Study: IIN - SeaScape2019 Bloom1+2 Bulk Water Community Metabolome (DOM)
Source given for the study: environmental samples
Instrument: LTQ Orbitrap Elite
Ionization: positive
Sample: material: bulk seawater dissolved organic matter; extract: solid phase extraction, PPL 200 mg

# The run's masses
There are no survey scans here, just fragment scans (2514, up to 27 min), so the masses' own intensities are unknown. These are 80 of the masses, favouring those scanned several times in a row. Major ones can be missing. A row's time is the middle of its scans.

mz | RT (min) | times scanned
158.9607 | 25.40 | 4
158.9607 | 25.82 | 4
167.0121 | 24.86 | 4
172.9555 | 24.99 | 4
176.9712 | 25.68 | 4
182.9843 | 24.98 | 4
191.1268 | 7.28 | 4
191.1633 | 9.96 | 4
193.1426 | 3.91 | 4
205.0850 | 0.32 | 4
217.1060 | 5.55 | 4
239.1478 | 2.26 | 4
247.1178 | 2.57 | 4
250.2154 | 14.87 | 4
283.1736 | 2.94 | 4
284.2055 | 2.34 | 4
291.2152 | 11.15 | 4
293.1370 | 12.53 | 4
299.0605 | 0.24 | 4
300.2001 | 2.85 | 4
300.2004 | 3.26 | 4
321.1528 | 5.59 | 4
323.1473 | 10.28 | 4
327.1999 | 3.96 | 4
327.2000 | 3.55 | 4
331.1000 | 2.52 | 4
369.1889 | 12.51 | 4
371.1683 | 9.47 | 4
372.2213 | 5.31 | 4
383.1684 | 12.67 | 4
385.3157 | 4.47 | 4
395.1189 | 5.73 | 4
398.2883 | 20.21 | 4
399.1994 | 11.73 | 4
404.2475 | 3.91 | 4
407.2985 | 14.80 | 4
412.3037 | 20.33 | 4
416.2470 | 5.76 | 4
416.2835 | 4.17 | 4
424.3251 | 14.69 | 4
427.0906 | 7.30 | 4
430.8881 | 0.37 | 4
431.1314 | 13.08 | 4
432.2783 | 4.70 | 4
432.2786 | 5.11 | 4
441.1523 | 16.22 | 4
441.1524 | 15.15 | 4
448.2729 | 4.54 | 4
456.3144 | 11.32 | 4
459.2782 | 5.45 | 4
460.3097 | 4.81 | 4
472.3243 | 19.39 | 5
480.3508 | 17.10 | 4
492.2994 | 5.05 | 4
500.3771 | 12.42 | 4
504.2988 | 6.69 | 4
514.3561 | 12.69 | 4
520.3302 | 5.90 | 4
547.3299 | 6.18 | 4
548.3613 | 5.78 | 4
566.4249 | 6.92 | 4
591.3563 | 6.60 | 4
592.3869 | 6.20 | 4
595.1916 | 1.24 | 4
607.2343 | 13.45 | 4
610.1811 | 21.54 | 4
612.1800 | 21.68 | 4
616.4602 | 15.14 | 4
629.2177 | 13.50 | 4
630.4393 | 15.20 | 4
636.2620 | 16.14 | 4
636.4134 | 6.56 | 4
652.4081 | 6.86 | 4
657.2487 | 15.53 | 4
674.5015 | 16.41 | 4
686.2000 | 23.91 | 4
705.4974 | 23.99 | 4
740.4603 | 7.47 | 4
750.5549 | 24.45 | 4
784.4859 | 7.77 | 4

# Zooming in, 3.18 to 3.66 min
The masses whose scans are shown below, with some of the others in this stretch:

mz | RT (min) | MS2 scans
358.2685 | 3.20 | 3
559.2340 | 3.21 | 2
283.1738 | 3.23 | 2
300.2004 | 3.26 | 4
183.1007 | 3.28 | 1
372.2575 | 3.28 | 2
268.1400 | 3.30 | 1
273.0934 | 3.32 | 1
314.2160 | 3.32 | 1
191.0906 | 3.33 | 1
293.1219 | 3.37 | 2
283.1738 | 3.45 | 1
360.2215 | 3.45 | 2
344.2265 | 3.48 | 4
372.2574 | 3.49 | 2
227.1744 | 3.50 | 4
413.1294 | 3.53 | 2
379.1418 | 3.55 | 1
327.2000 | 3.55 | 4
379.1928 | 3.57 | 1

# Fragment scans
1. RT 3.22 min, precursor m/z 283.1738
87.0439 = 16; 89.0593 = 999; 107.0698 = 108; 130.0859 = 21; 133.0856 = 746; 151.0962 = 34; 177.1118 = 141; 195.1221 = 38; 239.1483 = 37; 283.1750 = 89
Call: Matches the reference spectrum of Hexaethylene glycol. Formula C12H26O7, ion [M+H]+, structure C(COCCOCCOCCOCCO)OCCO.
Peak assignments:
- m/z 87.0439 C4H7O2+
- m/z 89.0593 C4H9O2+ (piece *CCOCCO)
- m/z 133.0856 C6H13O3+ (piece *CCOCCOCCO)
- m/z 151.0962 C6H15O4+ (piece *OCCOCCOCCO)
- m/z 177.1118 C8H17O4+ (piece *CCOCCOCCOCCO)
- m/z 195.1221 C8H19O5+ (piece *OCCOCCOCCOCCO)
- m/z 239.1483 C10H23O6+ loss of C2H4O
- m/z 283.1750 C12H27O7+ precursor

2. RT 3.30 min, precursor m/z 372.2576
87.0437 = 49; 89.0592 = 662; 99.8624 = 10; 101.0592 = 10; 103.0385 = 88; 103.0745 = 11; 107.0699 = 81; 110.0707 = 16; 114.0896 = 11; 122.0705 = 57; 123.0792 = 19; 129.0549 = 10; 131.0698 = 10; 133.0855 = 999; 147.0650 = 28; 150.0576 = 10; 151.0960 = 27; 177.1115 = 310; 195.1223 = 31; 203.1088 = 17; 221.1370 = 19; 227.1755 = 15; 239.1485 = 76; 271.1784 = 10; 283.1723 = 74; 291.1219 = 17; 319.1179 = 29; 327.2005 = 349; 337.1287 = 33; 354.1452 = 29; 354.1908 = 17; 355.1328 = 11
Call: Ion C16H38NO8+, likely [M+NH4]+ of C16H34O8; structure open. Estimated probability 0.94. Likely class: Organooxygen compounds.
Peak assignments:
- m/z 87.0437 C4H7O2+
- m/z 89.0592 C4H9O2+
- m/z 103.0385 C4H7O3+
- m/z 107.0699 C4H11O3+
- m/z 133.0855 C6H13O3+
- m/z 177.1115 C8H17O4+
- m/z 239.1485 C10H23O6+
- m/z 327.2005 C14H31O8+ loss of C2H7N
Structure candidates for C16H34O8 [M+NH4]+, most likely first:
- CCOCCOCCOCCOCCOCCOCCOCCO (20%)
- something else (80%)

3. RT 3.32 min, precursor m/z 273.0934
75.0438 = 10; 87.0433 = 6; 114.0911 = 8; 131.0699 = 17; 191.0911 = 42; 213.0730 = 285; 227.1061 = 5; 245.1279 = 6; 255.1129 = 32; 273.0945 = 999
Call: Ion C10H18NaO7+, likely [M+Na]+ of C10H18O7; structure open. Estimated probability 0.83.
Peak assignments:
- m/z 131.0699 C6H11O3+
- m/z 191.0911 C8H15O5+ loss of C2H3NaO2
- m/z 213.0730 C8H14NaO5+ loss of C2H4O2
- m/z 273.0945 C10H18NaO7+ precursor
Structure candidates for C10H18O7 [M+Na]+, most likely first:
- [2-acetyloxy-3-(2,3-dihydroxypropoxy)propyl] acetate, CC(=O)OCC(COCC(O)CO)OC(C)=O (17%)
- [3-(3-acetyloxy-2-hydroxypropoxy)-2-hydroxypropyl] acetate, CC(=O)OCC(O)COCC(O)COC(C)=O (7%)
- something else (76%)

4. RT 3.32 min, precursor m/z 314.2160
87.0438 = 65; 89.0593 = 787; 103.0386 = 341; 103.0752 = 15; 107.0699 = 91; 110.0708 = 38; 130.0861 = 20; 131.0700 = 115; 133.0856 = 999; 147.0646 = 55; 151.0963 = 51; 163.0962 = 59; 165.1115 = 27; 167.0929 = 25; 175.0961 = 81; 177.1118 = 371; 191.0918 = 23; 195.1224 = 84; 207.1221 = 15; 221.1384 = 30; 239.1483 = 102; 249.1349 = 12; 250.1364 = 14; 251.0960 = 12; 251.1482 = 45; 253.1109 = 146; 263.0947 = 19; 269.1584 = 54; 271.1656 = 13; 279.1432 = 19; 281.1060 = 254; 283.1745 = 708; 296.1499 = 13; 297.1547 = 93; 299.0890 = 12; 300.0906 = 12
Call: Ion C13H32NO7+, likely [M+NH4]+ of C13H28O7; structure open. Estimated probability 0.82.
Peak assignments:
- m/z 87.0438 C4H7O2+
- m/z 89.0593 C4H9O2+
- m/z 103.0386 C4H7O3+
- m/z 107.0699 C4H11O3+
- m/z 131.0700 C6H11O3+
- m/z 133.0856 C6H13O3+
- m/z 147.0646 C6H11O4+
- m/z 151.0963 C6H15O4+
- m/z 163.0962 C7H15O4+
- m/z 195.1224 C8H19O5+
- m/z 239.1483 C10H23O6+ loss of C3H9NO
- m/z 251.1482 C11H23O6+
- m/z 269.1584 C11H25O7+ loss of C2H7N
- m/z 283.1745 C12H27O7+ loss of CH5N
Structure candidates for C13H28O7 [M+NH4]+, most likely first:
- hexaethylene glycol monomethyl ether, COCCOCCOCCOCCOCCOCCO (46%)
- something else (54%)

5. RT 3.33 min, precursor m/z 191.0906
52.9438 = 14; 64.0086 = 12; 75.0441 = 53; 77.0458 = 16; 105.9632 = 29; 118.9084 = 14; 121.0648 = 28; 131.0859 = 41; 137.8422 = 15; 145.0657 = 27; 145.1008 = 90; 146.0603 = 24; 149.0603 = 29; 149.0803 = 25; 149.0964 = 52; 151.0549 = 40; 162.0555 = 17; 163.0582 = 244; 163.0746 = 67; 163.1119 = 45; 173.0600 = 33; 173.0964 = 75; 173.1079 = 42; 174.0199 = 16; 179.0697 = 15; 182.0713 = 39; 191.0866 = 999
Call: Neutral losses: C2H2O to 149.0803. Small ions: 149.0803 C6H13O4+, 75.0441 C3H7O2+. No formula scored well. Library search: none.

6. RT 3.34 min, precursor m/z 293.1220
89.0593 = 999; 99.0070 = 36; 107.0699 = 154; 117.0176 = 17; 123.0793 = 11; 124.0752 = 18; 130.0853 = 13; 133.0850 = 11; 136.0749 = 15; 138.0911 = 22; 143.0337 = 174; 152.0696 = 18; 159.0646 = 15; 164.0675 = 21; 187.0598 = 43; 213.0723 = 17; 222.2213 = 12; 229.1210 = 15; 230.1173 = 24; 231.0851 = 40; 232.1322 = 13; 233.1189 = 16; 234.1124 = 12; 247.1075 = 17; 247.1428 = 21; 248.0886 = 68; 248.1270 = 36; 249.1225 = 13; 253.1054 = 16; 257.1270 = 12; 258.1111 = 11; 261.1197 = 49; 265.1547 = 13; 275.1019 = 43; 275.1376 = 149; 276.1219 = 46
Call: Ion C12H21O8+, likely [M+H]+ of C12H20O8; structure open. Estimated probability 0.96.
Peak assignments:
- m/z 89.0593 C4H9O2+
- m/z 107.0699 C4H11O3+
- m/z 143.0337 C6H7O4+
- m/z 187.0598 C8H11O5+
- m/z 231.0851 C10H15O6+ loss of C2H6O2
Structure candidates for C12H20O8 [M+H]+, most likely first:
- bis[2-(2-hydroxyethoxy)ethyl] (Z)-but-2-enedioate, O=C(C=CC(=O)OCCOCCO)OCCOCCO (49%)
- bis(4,4-dihydroxybutyl) (Z)-but-2-enedioate, O=C(C=CC(=O)OCCCC(O)O)OCCCC(O)O (4%)
- something else (47%)

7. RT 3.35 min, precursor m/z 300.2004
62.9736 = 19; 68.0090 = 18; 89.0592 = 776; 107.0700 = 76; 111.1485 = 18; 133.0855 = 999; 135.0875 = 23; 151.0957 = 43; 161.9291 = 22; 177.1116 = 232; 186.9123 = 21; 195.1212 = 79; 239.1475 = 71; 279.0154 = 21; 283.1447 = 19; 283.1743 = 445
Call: Elutes with scan 1, and together they fit one molecule, C12H26O7, as [M+H]+ there and [M+NH4]+ here. [M+NH4]+ of C12H26O7: Hexaethylene glycol, OCCOCCOCCOCCOCCOCCO. Estimated probability 0.94.
Peak assignments:
- m/z 89.0592 C4H9O2+ (piece *CCOCCO)
- m/z 107.0700 C4H11O3+ (piece *OCCOCCO)
- m/z 133.0855 C6H13O3+ (piece *CCOCCOCCO)
- m/z 151.0957 C6H15O4+ (piece *OCCOCCOCCO)
- m/z 195.1212 C8H19O5+ (piece *OCCOCCOCCOCCO)
- m/z 239.1475 C10H23O6+ (piece *OCCOCCOCCOCCOCCO)
- m/z 283.1743 C12H27O7+ loss of NH3
Structure candidates for C12H26O7 [M+NH4]+, most likely first:
- Hexaethylene glycol, OCCOCCOCCOCCOCCOCCO (94%)
- something else (6%)

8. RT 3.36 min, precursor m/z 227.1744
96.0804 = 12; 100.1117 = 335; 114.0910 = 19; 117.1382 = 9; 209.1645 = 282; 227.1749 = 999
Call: Composition C12H23N2O2+; not identified further. Estimated probability 1.00.
Peak assignments:
- m/z 100.1117 C6H14N+
- m/z 114.0910 C6H12NO+
- m/z 209.1645 C12H21N2O+ loss of H2O
- m/z 227.1749 C12H23N2O2+ precursor

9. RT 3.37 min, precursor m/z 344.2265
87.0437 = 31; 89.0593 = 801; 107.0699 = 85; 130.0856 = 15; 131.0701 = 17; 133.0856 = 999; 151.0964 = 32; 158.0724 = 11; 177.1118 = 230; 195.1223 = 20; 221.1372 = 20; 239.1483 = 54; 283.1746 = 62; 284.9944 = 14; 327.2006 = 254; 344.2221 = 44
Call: [M+NH4]+ of C14H30O8: heptaethylene glycol, OCCOCCOCCOCCOCCOCCOCCO. Estimated probability 0.96. Likely class: Organooxygen compounds.
Peak assignments:
- m/z 89.0593 C4H9O2+ (piece *CCOCCO)
- m/z 107.0699 C4H11O3+ (piece *OCCOCCO)
- m/z 133.0856 C6H13O3+ (piece *CCOCCOCCO)
- m/z 177.1118 C8H17O4+ (piece *CCOCCOCCOCCO)
- m/z 239.1483 C10H23O6+ (piece *OCCOCCOCCOCCOCCO)
- m/z 283.1746 C12H27O7+ (piece *OCCOCCOCCOCCOCCOCCO)
- m/z 327.2006 C14H31O8+ loss of NH3
Structure candidates for C14H30O8 [M+NH4]+, most likely first:
- heptaethylene glycol, OCCOCCOCCOCCOCCOCCOCCO (96%)
- something else (4%)

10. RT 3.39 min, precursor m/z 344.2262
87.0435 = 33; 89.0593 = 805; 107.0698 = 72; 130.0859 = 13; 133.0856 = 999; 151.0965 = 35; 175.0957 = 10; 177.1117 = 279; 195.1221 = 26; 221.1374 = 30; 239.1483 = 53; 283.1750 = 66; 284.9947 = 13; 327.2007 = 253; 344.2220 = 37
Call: [M+NH4]+ of C14H30O8: heptaethylene glycol, OCCOCCOCCOCCOCCOCCOCCO. Estimated probability 0.96. Likely class: Organooxygen compounds.
Peak assignments:
- m/z 89.0593 C4H9O2+ (piece *CCOCCO)
- m/z 107.0698 C4H11O3+ (piece *OCCOCCO)
- m/z 133.0856 C6H13O3+ (piece *CCOCCOCCO)
- m/z 177.1117 C8H17O4+ (piece *CCOCCOCCOCCO)
- m/z 239.1483 C10H23O6+ (piece *OCCOCCOCCOCCOCCO)
- m/z 283.1750 C12H27O7+ (piece *OCCOCCOCCOCCOCCOCCO)
- m/z 327.2007 C14H31O8+ loss of NH3
Structure candidates for C14H30O8 [M+NH4]+, most likely first:
- heptaethylene glycol, OCCOCCOCCOCCOCCOCCOCCO (96%)
- something else (4%)

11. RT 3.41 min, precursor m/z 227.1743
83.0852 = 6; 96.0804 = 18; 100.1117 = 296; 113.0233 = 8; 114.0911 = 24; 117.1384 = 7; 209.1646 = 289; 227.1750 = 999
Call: Composition C12H23N2O2+; not identified further. Estimated probability 1.00.
Peak assignments:
- m/z 96.0804 C6H10N+
- m/z 100.1117 C6H14N+
- m/z 114.0911 C6H12NO+
- m/z 209.1646 C12H21N2O+ loss of H2O
- m/z 227.1750 C12H23N2O2+ precursor

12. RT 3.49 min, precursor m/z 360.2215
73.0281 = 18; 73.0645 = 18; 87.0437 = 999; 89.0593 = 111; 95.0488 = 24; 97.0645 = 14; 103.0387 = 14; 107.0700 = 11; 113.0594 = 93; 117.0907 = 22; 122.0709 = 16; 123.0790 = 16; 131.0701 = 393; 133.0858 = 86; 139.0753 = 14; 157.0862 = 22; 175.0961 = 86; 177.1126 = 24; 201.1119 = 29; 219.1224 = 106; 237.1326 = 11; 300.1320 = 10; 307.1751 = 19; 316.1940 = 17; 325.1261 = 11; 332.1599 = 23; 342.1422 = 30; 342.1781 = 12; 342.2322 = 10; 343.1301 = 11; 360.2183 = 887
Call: Small ions: 133.0858 C6H13O3+, 131.0701 C6H11O3+, 113.0594 C6H9O2+, 89.0593 C4H9O2+, 87.0437 C4H7O2+. No formula scored well. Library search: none.

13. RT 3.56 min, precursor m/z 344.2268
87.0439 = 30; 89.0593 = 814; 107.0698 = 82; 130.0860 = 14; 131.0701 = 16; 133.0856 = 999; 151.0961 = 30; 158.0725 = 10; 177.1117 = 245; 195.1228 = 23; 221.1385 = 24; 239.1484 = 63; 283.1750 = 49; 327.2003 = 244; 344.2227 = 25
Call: [M+NH4]+ of C14H30O8: heptaethylene glycol, OCCOCCOCCOCCOCCOCCOCCO. Estimated probability 0.96. Likely class: Organooxygen compounds.
Peak assignments:
- m/z 89.0593 C4H9O2+ (piece *CCOCCO)
- m/z 107.0698 C4H11O3+ (piece *OCCOCCO)
- m/z 133.0856 C6H13O3+ (piece *CCOCCOCCO)
- m/z 177.1117 C8H17O4+ (piece *CCOCCOCCOCCO)
- m/z 239.1484 C10H23O6+ (piece *OCCOCCOCCOCCOCCO)
- m/z 283.1750 C12H27O7+ (piece *OCCOCCOCCOCCOCCOCCO)
- m/z 327.2003 C14H31O8+ loss of NH3
Structure candidates for C14H30O8 [M+NH4]+, most likely first:
- heptaethylene glycol, OCCOCCOCCOCCOCCOCCOCCO (96%)
- something else (4%)

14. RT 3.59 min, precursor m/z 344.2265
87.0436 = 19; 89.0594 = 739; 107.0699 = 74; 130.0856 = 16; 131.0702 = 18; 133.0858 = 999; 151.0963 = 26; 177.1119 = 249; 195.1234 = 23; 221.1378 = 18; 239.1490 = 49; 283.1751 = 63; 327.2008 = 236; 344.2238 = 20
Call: [M+NH4]+ of C14H30O8: heptaethylene glycol, OCCOCCOCCOCCOCCOCCOCCO. Estimated probability 0.96.
Peak assignments:
- m/z 89.0594 C4H9O2+ (piece *CCOCCO)
- m/z 107.0699 C4H11O3+ (piece *OCCOCCO)
- m/z 133.0858 C6H13O3+ (piece *CCOCCOCCO)
- m/z 177.1119 C8H17O4+ (piece *CCOCCOCCOCCO)
- m/z 239.1490 C10H23O6+ (piece *OCCOCCOCCOCCOCCO)
- m/z 283.1751 C12H27O7+ (piece *OCCOCCOCCOCCOCCOCCO)
- m/z 327.2008 C14H31O8+ loss of NH3
- m/z 344.2238 C14H34NO8+ precursor
Structure candidates for C14H30O8 [M+NH4]+, most likely first:
- heptaethylene glycol, OCCOCCOCCOCCOCCOCCOCCO (96%)
- something else (4%)

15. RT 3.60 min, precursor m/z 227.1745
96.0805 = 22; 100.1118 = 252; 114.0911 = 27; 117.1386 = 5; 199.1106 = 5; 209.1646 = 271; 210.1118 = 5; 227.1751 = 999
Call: Composition C12H23N2O2+; not identified further. Estimated probability 1.00.
Peak assignments:
- m/z 96.0805 C6H10N+
- m/z 100.1118 C6H14N+
- m/z 114.0911 C6H12NO+
- m/z 209.1646 C12H21N2O+ loss of H2O
- m/z 227.1751 C12H23N2O2+ precursor

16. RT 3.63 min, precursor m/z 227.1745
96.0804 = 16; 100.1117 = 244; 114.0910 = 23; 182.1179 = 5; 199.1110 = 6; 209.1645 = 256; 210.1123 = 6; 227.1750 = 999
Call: Composition C12H23N2O2+; not identified further. Estimated probability 1.00.
Peak assignments:
- m/z 96.0804 C6H10N+
- m/z 100.1117 C6H14N+
- m/z 114.0910 C6H12NO+
- m/z 209.1645 C12H21N2O+ loss of H2O
- m/z 227.1750 C12H23N2O2+ precursor

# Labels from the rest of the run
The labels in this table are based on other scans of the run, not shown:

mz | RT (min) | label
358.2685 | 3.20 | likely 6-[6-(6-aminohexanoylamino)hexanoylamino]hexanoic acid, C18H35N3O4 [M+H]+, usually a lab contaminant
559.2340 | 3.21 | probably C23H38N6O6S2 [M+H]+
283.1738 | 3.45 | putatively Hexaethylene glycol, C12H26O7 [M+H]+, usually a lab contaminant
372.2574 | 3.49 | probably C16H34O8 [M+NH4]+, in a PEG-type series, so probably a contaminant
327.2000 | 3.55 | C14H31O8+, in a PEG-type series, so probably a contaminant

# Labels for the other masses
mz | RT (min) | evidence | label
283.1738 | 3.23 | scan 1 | putatively Hexaethylene glycol, C12H26O7 [M+H]+, usually a lab contaminant
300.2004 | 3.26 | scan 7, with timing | probably [M+NH4]+ of the molecule that gives 283.1738 (putatively Hexaethylene glycol), usually a lab contaminant
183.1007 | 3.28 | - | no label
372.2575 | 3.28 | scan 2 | probably C16H34O8 [M+NH4]+, in a PEG-type series, so probably a contaminant
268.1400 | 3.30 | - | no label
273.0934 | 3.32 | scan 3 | probably C10H18O7 [M+Na]+
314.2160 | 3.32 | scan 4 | probably C13H28O7 [M+NH4]+
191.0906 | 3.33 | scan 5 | no label
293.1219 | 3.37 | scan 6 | probably C12H20O8 [M+H]+
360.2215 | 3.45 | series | likely a PEG-type polymer or detergent, in a series 44.026 Da apart in neutral mass
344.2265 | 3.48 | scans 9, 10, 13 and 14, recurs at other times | heptaethylene glycol, C14H30O8 [M+NH4]+, usually a lab contaminant (perhaps background, or a peak's tail)
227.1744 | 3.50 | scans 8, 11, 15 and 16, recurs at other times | C12H23N2O2+ (perhaps background, or a peak's tail)
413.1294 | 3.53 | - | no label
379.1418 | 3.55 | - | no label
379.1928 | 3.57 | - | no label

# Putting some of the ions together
- At 3.23 min, 2 masses probably come from one molecule, putatively Hexaethylene glycol (C12H26O7), usually a lab contaminant: 283.1738 [M+H]+ and 300.2004 [M+NH4]+.